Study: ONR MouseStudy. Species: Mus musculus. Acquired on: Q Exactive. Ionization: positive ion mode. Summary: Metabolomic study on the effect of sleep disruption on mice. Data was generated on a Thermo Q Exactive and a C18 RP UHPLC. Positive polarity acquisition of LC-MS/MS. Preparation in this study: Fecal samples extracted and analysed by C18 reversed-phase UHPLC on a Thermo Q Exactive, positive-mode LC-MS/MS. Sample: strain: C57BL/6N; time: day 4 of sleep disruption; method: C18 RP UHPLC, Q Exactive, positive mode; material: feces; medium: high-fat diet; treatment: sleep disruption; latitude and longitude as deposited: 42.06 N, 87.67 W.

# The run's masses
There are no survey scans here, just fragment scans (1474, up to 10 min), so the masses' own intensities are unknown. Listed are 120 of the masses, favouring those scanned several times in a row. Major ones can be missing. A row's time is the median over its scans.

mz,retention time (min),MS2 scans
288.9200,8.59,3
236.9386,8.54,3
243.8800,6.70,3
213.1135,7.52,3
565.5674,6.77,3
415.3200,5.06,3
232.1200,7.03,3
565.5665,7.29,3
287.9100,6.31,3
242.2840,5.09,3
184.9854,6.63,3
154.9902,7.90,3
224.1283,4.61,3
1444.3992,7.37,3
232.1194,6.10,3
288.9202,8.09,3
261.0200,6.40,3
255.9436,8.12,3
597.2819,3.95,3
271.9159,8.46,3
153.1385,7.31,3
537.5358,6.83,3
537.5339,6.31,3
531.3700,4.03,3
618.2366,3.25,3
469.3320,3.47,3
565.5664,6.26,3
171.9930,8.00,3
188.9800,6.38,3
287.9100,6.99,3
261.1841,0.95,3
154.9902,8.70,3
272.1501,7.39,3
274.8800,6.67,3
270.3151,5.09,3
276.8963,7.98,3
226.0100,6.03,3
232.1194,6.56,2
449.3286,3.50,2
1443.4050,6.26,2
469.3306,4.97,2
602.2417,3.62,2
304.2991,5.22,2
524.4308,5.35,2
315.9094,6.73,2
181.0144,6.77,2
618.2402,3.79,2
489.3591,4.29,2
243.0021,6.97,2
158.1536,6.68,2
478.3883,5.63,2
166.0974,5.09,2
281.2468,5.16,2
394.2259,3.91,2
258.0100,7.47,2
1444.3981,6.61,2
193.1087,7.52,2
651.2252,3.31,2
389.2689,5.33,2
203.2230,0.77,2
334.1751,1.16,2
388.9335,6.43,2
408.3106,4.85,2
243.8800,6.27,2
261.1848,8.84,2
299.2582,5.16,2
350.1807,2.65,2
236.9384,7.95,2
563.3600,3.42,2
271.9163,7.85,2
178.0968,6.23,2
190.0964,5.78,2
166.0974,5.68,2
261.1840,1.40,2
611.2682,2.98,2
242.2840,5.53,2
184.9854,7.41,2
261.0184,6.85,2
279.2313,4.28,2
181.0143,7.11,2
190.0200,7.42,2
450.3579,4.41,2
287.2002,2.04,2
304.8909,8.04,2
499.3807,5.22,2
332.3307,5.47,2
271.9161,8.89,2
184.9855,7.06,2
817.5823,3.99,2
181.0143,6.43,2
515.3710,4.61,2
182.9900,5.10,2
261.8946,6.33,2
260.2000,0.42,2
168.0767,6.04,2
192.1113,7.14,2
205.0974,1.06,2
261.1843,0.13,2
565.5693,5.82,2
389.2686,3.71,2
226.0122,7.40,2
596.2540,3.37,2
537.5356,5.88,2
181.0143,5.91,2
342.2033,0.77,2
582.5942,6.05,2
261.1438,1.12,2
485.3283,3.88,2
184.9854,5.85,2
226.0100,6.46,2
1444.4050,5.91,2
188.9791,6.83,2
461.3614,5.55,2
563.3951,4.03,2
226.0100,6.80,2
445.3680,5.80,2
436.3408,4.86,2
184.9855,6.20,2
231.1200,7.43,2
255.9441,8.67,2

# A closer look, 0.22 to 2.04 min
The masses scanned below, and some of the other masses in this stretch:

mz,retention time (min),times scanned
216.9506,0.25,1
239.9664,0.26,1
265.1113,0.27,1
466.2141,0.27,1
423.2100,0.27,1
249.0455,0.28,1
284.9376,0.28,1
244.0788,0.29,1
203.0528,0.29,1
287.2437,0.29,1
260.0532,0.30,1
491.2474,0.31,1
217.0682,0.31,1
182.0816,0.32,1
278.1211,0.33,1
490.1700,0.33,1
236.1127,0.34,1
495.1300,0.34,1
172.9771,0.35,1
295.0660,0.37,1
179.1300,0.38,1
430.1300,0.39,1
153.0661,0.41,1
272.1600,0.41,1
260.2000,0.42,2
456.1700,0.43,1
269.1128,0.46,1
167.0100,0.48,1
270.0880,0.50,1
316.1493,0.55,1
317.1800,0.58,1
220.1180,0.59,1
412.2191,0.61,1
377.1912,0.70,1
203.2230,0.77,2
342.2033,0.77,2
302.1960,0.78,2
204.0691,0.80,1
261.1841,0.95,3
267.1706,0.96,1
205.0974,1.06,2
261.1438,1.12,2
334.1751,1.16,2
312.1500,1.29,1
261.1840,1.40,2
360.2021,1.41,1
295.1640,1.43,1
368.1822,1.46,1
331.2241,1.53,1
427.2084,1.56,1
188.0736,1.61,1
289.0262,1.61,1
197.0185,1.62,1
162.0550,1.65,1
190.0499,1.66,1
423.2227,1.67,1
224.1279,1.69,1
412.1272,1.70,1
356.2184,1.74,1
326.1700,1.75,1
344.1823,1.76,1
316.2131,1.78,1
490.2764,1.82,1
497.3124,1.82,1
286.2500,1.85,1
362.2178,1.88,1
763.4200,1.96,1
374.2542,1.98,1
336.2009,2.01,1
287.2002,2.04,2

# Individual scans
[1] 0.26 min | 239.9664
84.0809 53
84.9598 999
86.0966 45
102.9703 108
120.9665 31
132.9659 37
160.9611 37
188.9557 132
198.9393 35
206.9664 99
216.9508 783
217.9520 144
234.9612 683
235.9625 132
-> Reads as inorganic or metal-containing ion.

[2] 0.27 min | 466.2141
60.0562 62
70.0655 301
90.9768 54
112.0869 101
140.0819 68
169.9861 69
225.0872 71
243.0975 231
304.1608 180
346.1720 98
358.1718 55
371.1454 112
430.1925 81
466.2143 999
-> C17H32N5O10+; most likely C17H31N5O10 as [M+H]+. No structure assigned. Likely class: Carboxylic acids and derivatives.
Structure candidates for C17H31N5O10 [M+H]+, most likely first: N=C(N)NCCCC(NCC(=O)C(O)C(O)C(O)CO)C(=O)NC(CCC(=O)O)C(=O)O (in silico) (0.10); NC(N)=NCCCC(NCC1(O)OCC(O)C(O)C1O)C(=O)NC(CCC(=O)O)C(=O)O (in silico) (0.07); not listed (0.83)
Assigned peaks: 466.2143: C17H32N5O10+ (precursor); 430.1925: C17H28N5O8+ (2 H2O lost); 371.1454: C16H23N2O8+; 304.1608: C11H22N5O5+; 243.0975: C10H15N2O5+; 225.0872: C10H13N2O4+; 140.0819: C6H10N3O+; 112.0869: C5H10N3+; 70.0655: C4H8N+

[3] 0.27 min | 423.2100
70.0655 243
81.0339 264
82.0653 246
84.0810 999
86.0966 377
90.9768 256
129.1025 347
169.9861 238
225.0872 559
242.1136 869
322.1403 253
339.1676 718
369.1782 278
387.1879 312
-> C16H31N4O9+; most likely C16H30N4O9 as [M+H]+. No structure assigned. Likely class: Carboxylic acids and derivatives.
Structure candidates for C16H30N4O9 [M+H]+, most likely first: NC(=O)CC(NC(=O)C(N)CCCCNCC(=O)C(O)C(O)C(O)CO)C(=O)O (in silico) (0.17); not listed (0.83)
Assigned peaks: 387.1879: C16H27N4O7+ (2 H2O lost); 369.1782: C16H25N4O6+ (3 H2O lost); 322.1403: C15H20N3O5+; 242.1136: C10H16N3O4+; 225.0872: C10H13N2O4+; 129.1025: C6H13N2O+; 86.0966: C5H12N+; 84.0810: C5H10N+; 82.0653: C5H8N+; 81.0339: C5H5O+; 70.0655: C4H8N+

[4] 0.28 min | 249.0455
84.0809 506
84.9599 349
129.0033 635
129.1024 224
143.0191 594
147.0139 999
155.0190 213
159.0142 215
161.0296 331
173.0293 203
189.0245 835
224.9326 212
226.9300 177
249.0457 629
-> Tentative formulas, best first: C6H9N4O7+, score 0.09. Precursor loses C2H4O2 to 189.0245.

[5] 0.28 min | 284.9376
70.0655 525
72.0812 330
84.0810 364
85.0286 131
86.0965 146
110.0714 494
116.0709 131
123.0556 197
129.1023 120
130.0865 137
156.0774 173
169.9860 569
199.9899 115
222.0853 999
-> By mass alone: 84.0810 C5H10N+, 72.0812 C4H10N+, 70.0655 C4H8N+. Often a marker: 84.0810 (lysine or pipecolate immonium), 70.0655 (proline immonium); isomers are possible.

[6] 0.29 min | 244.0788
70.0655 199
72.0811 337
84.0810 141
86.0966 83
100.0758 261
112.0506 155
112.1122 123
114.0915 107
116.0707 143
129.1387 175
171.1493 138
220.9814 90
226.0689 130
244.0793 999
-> C8H15NNaO6+; most likely C8H15NO6 as [M+Na]+. No structure assigned. A better scan would help confirm this.
Structure candidates for C8H15NO6 [M+Na]+, most likely first: N-acetylglucosamine, CC(=O)NC1C(O)OC(CO)C(O)C1O (0.43); N-Acetyl-D-Mannosamine, CC(=O)NC(C=O)C(O)C(O)C(O)CO (0.07); CN(C=O)C1C(O)OC(CO)C(O)C1O (0.06); not listed (0.44)
Assigned peaks: 244.0793: C8H15NNaO6+ (precursor); 226.0689: C8H13NNaO5+ (H2O lost); 116.0707: C5H10NO2+; 114.0915: C6H12NO+; 100.0758: C5H10NO+; 86.0966: C5H12N+; 84.0810: C5H10N+; 72.0811: C4H10N+; 70.0655: C4H8N+

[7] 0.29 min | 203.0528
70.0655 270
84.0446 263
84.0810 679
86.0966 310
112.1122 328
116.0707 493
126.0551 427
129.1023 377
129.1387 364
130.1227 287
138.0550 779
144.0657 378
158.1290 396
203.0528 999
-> By mass alone: 84.0446 C4H6NO+. Often a marker: 84.0446 (glutamate or glutamine fragment); isomers are possible.

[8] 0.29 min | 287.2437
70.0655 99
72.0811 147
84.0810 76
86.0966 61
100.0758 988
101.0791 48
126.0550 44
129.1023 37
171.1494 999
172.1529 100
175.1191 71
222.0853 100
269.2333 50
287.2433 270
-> Likely N1,N12-Diacetylspermine, CC(=O)NCCCNCCCCNCCCNC(C)=O (C14H30N4O2, [M+H]+). Likely class: Carboximidic acids and derivatives.
Structure candidates for C14H30N4O2 [M+H]+, most likely first: N1,N12-Diacetylspermine, CC(=O)NCCCNCCCCNCCCNC(C)=O (0.71); not listed (0.29)
Assigned peaks: 287.2433: C14H31N4O2+ (precursor); 269.2333: C14H29N4O+ (H2O lost); 175.1191: C6H15N4O2+; 171.1494: C9H19N2O+ (piece *CCCCNCCCNC(C)=O); 126.0550: C6H8NO2+; 100.0758: C5H10NO+ (piece *CCCNC(C)=O); 86.0966: C5H12N+; 84.0810: C5H10N+; 72.0811: C4H10N+; 70.0655: C4H8N+

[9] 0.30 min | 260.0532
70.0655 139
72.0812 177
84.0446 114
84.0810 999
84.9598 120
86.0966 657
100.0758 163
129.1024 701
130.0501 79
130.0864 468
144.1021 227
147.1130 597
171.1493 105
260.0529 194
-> Comes out with scan 6, and the two masses fit one molecule, C8H15NO6, as [M+Na]+ there and [M+K]+ here. The ion is then C8H15KNO6+.
Assigned peaks: 260.0529: C8H15KNO6+ (precursor); 130.0864: C6H12NO2+; 130.0501: C5H8NO3+; 100.0758: C5H10NO+; 86.0966: C5H12N+; 84.0810: C5H10N+; 84.0446: C4H6NO+; 72.0812: C4H10N+; 70.0655: C4H8N+

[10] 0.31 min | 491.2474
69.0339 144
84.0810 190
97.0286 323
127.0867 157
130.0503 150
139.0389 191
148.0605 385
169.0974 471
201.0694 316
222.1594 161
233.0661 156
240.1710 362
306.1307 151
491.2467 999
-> By mass alone: 130.0503 C5H8NO3+, 84.0810 C5H10N+. Often a marker: 84.0810 (lysine or pipecolate immonium); isomers are possible.

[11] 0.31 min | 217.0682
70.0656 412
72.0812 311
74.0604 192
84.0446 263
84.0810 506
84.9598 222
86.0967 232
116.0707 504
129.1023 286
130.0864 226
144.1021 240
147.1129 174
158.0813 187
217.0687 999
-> By mass alone: 84.0446 C4H6NO+, 74.0604 C3H8NO+, 70.0656 C4H8N+. Often a marker: 84.0446 (glutamate or glutamine fragment), 70.0656 (proline immonium); isomers are possible.

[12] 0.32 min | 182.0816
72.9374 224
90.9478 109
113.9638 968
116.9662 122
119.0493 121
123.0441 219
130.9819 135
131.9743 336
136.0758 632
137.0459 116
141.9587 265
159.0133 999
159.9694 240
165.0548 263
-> Composition C9H12NO3+; not identified further. Some main peaks are unassigned, so the spectrum may be mixed.

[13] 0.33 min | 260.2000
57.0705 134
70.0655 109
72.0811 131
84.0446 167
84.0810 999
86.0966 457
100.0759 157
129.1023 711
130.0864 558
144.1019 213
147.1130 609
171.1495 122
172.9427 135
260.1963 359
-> By mass alone: 86.0966 C5H12N+, 84.0810 C5H10N+, 84.0446 C4H6NO+, 72.0811 C4H10N+, 70.0655 C4H8N+, 57.0705 C4H9+. Often a marker: 86.0966 (leucine or isoleucine immonium), 84.0810 (lysine or pipecolate immonium), 84.0446 (glutamate or glutamine fragment); isomers are possible.

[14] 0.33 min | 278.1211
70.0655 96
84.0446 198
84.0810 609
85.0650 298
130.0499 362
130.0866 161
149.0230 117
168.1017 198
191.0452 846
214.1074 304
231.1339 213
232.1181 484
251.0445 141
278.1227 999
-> Best ion formula, uncertain: C11H20NO7+. A better scan would help confirm this.
Structure candidates for C11H19NO7 [M+H]+, most likely first: O=C(CN1CCCC1C(=O)O)C(O)C(O)C(O)CO (0.15); N-(1-Deoxy-1-fructosyl)proline, O=C(O)C1CCCN1CC1(O)OC(CO)C(O)C1O (0.10); O=C(O)C1CCCN1CC1(O)OCC(O)C(O)C1O (0.07); O=C(OCC1(O)OC(CO)C(O)C1O)C1CCCN1 (0.03); not listed (0.65)
Assigned peaks: 278.1227: C11H20NO7+ (precursor); 232.1181: C10H18NO5+ (CH2O2 lost); 214.1074: C10H16NO4+ (CH2O2 + H2O lost); 168.1017: C9H14NO2+; 149.0230: C8H5O3+; 130.0866: C6H12NO2+; 130.0499: C5H8NO3+; 85.0650: C5H9O+; 84.0810: C5H10N+; 84.0446: C4H6NO+; 70.0655: C4H8N+

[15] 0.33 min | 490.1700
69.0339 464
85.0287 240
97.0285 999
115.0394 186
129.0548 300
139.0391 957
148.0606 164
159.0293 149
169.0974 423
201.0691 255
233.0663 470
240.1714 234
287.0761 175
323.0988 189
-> By mass alone: 115.0394 C5H7O3+, 85.0287 C4H5O2+, 69.0339 C4H5O+.

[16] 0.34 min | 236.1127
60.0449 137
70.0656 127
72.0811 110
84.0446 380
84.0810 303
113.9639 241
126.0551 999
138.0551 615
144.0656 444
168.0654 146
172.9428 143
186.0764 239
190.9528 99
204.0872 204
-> Likely Methyl 2-acetamido-2-deoxy-glucopyranoside, COC1OC(CO)C(O)C(O)C1NC(C)=O or a close isomer (C9H17NO6, [M+H]+). Likely class: Organooxygen compounds.
Structure candidates for C9H17NO6 [M+H]+, most likely first: Methyl 2-acetamido-2-deoxy-glucopyranoside, COC1OC(CO)C(O)C(O)C1NC(C)=O (0.28); COC1OC(CO)C(O)C(NC(C)=O)C1O (0.04); COC1OC(C(O)CO)C(O)C1NC(C)=O (0.03); not listed (0.65)
Assigned peaks: 204.0872: C8H14NO5+ (CH4O lost); 186.0764: C8H12NO4+; 168.0654: C8H10NO3+; 144.0656: C6H10NO3+ (C3H8O3 lost); 138.0551: C7H8NO2+; 126.0551: C6H8NO2+; 84.0810: C5H10N+; 84.0446: C4H6NO+; 72.0811: C4H10N+; 70.0656: C4H8N+; 60.0449: C2H6NO+

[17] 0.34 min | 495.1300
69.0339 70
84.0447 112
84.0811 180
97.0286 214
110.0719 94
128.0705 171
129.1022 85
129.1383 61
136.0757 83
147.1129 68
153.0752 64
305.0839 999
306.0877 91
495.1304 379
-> By mass alone: 129.1383 C7H17N2+, 84.0811 C5H10N+, 84.0447 C4H6NO+, 69.0339 C4H5O+. Often a marker: 84.0811 (lysine or pipecolate immonium); isomers are possible.

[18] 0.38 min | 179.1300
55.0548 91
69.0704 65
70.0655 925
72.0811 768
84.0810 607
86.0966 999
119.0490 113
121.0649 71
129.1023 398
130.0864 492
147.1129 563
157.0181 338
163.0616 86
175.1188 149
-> By mass alone: 86.0966 C5H12N+, 84.0810 C5H10N+, 72.0811 C4H10N+, 70.0655 C4H8N+. Often a marker: 86.0966 (leucine or isoleucine immonium), 84.0810 (lysine or pipecolate immonium), 70.0655 (proline immonium); isomers are possible.

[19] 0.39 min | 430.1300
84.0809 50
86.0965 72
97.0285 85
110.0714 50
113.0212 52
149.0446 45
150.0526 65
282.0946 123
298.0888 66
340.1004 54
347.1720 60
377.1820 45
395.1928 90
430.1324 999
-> Best ion formula, uncertain: C16H25NNaO11+. Another ion of the same compound would help confirm this.
Assigned peaks: 430.1324: C16H25NNaO11+ (precursor); 340.1004: C13H19NNaO8+ (C3H6O3 lost); 298.0888: C11H17NNaO7+; 282.0946: C11H17NNaO6+; 150.0526: C6H9NNaO2+; 149.0446: C5H9O5+; 113.0212: C3H6NaO3+; 97.0285: C5H5O2+; 86.0965: C5H12N+; 84.0809: C5H10N+

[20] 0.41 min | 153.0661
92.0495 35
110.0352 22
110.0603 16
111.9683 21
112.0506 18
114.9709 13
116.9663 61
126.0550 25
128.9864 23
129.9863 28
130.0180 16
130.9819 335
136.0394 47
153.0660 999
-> C7H9N2O2+; most likely C7H8N2O2 as [M+H]+. No structure assigned.

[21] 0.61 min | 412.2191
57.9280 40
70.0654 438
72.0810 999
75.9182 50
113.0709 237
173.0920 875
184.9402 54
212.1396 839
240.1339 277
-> Tentative formulas, best first: C18H30N5O6+, score 0.09. By mass alone: 113.0709 C5H9N2O+, 72.0810 C4H10N+, 70.0654 C4H8N+. Often a marker: 70.0654 (proline immonium); isomers are possible.

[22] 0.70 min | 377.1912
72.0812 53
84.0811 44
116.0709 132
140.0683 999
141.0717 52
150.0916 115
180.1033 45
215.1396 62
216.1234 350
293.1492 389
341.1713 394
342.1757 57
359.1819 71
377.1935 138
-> Best ion formula, uncertain: C16H29N2O8+. This spectrum alone may not be enough to confirm it.
Assigned peaks: 377.1935: C16H29N2O8+ (precursor); 359.1819: C16H27N2O7+ (H2O lost); 341.1713: C16H25N2O6+ (2 H2O lost); 293.1492: C15H21N2O4+; 216.1234: C10H18NO4+; 215.1396: C10H19N2O3+; 150.0916: C9H12NO+; 116.0709: C5H10NO2+; 84.0811: C5H10N+; 72.0812: C4H10N+

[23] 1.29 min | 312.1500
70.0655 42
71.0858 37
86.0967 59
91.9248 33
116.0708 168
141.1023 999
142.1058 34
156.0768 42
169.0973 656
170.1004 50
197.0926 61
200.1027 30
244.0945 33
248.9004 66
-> By mass alone: 116.0708 C5H10NO2+, 86.0967 C5H12N+.

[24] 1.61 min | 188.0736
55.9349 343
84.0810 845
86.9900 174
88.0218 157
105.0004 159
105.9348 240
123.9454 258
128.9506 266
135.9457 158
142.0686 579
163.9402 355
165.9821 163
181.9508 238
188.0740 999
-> C8H14NO2S+; most likely C8H13NO2S as [M+H]+. No structure assigned.

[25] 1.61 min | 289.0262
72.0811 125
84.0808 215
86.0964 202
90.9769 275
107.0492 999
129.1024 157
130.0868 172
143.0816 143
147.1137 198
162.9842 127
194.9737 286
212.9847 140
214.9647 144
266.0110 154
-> By mass alone: 86.0964 C5H12N+, 84.0808 C5H10N+, 72.0811 C4H10N+. Often a marker: 86.0964 (leucine or isoleucine immonium), 84.0808 (lysine or pipecolate immonium); isomers are possible.

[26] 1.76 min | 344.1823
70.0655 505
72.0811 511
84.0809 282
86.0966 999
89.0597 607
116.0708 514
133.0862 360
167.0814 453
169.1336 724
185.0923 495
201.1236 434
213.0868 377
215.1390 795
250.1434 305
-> Best ion formula, uncertain: C15H26N3O6+. Another ion of the same compound would help confirm this.
Assigned peaks: 250.1434: C14H20NO3+ (CH6N2O3 lost); 215.1390: C10H19N2O3+; 213.0868: C9H13N2O4+; 201.1236: C9H17N2O3+; 185.0923: C8H13N2O3+; 169.1336: C9H17N2O+; 167.0814: C8H11N2O2+; 133.0862: C6H13O3+; 116.0708: C5H10NO2+; 89.0597: C4H9O2+; 86.0966: C5H12N+; 84.0809: C5H10N+; 72.0811: C4H10N+; 70.0655: C4H8N+

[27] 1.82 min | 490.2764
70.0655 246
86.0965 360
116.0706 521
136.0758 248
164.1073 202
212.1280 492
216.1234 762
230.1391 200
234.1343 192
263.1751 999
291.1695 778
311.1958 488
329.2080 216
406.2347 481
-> By mass alone: 116.0706 C5H10NO2+, 86.0965 C5H12N+, 70.0655 C4H8N+. Often a marker: 86.0965 (leucine or isoleucine immonium), 70.0655 (proline immonium); isomers are possible.

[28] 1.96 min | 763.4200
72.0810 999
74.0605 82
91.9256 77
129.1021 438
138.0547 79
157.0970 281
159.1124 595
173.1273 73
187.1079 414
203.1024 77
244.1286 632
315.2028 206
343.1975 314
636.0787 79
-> By mass alone: 74.0605 C3H8NO+, 72.0810 C4H10N+.

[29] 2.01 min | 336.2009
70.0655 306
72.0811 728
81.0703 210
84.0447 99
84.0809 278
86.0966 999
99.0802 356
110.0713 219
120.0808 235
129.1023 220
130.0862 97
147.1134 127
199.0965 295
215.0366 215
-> Tentative formulas, best first: C15H30NO7+, score 0.25. By mass alone: 120.0808 C8H10N+, 86.0966 C5H12N+, 84.0809 C5H10N+, 84.0447 C4H6NO+, 81.0703 C6H9+, 72.0811 C4H10N+, 70.0655 C4H8N+. Often a marker: 120.0808 (phenylalanine immonium), 86.0966 (leucine or isoleucine immonium), 84.0809 (lysine or pipecolate immonium); isomers are possible.

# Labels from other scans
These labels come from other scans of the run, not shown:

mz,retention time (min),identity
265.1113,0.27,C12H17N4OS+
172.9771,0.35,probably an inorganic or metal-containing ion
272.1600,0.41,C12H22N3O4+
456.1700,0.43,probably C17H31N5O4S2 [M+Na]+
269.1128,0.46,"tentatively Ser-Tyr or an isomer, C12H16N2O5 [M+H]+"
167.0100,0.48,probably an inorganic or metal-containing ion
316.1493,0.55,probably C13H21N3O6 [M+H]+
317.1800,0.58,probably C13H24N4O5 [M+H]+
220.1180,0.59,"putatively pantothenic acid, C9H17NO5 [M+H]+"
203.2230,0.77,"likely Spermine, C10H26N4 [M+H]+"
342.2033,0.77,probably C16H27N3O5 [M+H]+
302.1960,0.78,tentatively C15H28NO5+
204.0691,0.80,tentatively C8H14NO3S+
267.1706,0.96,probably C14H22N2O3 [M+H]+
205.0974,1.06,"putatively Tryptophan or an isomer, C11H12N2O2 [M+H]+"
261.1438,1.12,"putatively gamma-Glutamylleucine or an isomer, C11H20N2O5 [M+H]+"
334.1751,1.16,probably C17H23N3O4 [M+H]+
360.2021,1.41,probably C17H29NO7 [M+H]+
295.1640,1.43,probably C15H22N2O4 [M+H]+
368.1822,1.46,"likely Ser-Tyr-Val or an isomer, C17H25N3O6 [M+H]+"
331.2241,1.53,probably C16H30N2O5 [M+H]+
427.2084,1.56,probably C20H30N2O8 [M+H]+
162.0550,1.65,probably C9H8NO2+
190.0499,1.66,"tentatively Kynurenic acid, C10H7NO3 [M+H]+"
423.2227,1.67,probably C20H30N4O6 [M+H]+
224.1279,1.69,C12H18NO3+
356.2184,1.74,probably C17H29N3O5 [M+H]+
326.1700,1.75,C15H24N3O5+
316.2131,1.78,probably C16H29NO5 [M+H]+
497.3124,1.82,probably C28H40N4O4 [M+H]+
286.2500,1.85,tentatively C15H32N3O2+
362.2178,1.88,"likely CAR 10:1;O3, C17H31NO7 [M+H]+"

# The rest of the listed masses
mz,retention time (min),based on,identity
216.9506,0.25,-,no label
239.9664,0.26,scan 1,probably an inorganic or metal-containing ion
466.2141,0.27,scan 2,probably C17H31N5O10 [M+H]+
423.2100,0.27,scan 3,probably C16H30N4O9 [M+H]+
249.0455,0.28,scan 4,no label
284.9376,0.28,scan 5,no label
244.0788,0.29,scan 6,probably C8H15NO6 [M+Na]+
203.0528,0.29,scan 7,no label
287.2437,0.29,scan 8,"likely N1,N12-Diacetylspermine, C14H30N4O2 [M+H]+"
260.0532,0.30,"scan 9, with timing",probably [M+K]+ of the molecule that gives 244.0788 (C8H15NO6)
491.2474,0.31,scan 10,no label
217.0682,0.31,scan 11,no label
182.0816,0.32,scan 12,probably C9H12NO3+ (the spectrum may be mixed)
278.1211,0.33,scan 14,tentatively C11H20NO7+
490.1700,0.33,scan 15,no label
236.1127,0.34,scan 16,"likely Methyl 2-acetamido-2-deoxy-glucopyranoside or an isomer, C9H17NO6 [M+H]+"
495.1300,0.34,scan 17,no label
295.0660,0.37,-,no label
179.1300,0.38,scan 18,no label
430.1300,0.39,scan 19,tentatively C16H25NNaO11+
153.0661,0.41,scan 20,probably C7H8N2O2 [M+H]+
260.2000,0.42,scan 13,no label
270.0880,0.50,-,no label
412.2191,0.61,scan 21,no label
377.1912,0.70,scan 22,tentatively C16H29N2O8+
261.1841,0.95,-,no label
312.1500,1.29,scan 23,no label
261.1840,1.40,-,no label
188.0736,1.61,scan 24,probably C8H13NO2S [M+H]+
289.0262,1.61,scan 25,no label
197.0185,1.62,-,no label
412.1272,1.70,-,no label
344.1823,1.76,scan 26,tentatively C15H26N3O6+
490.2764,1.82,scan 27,no label
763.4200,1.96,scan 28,no label
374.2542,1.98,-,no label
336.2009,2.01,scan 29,no label
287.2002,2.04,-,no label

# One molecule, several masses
- At 0.29 min, 2 masses probably come from one molecule, C8H15NO6: 244.0788 [M+Na]+ and 260.0532 [M+K]+.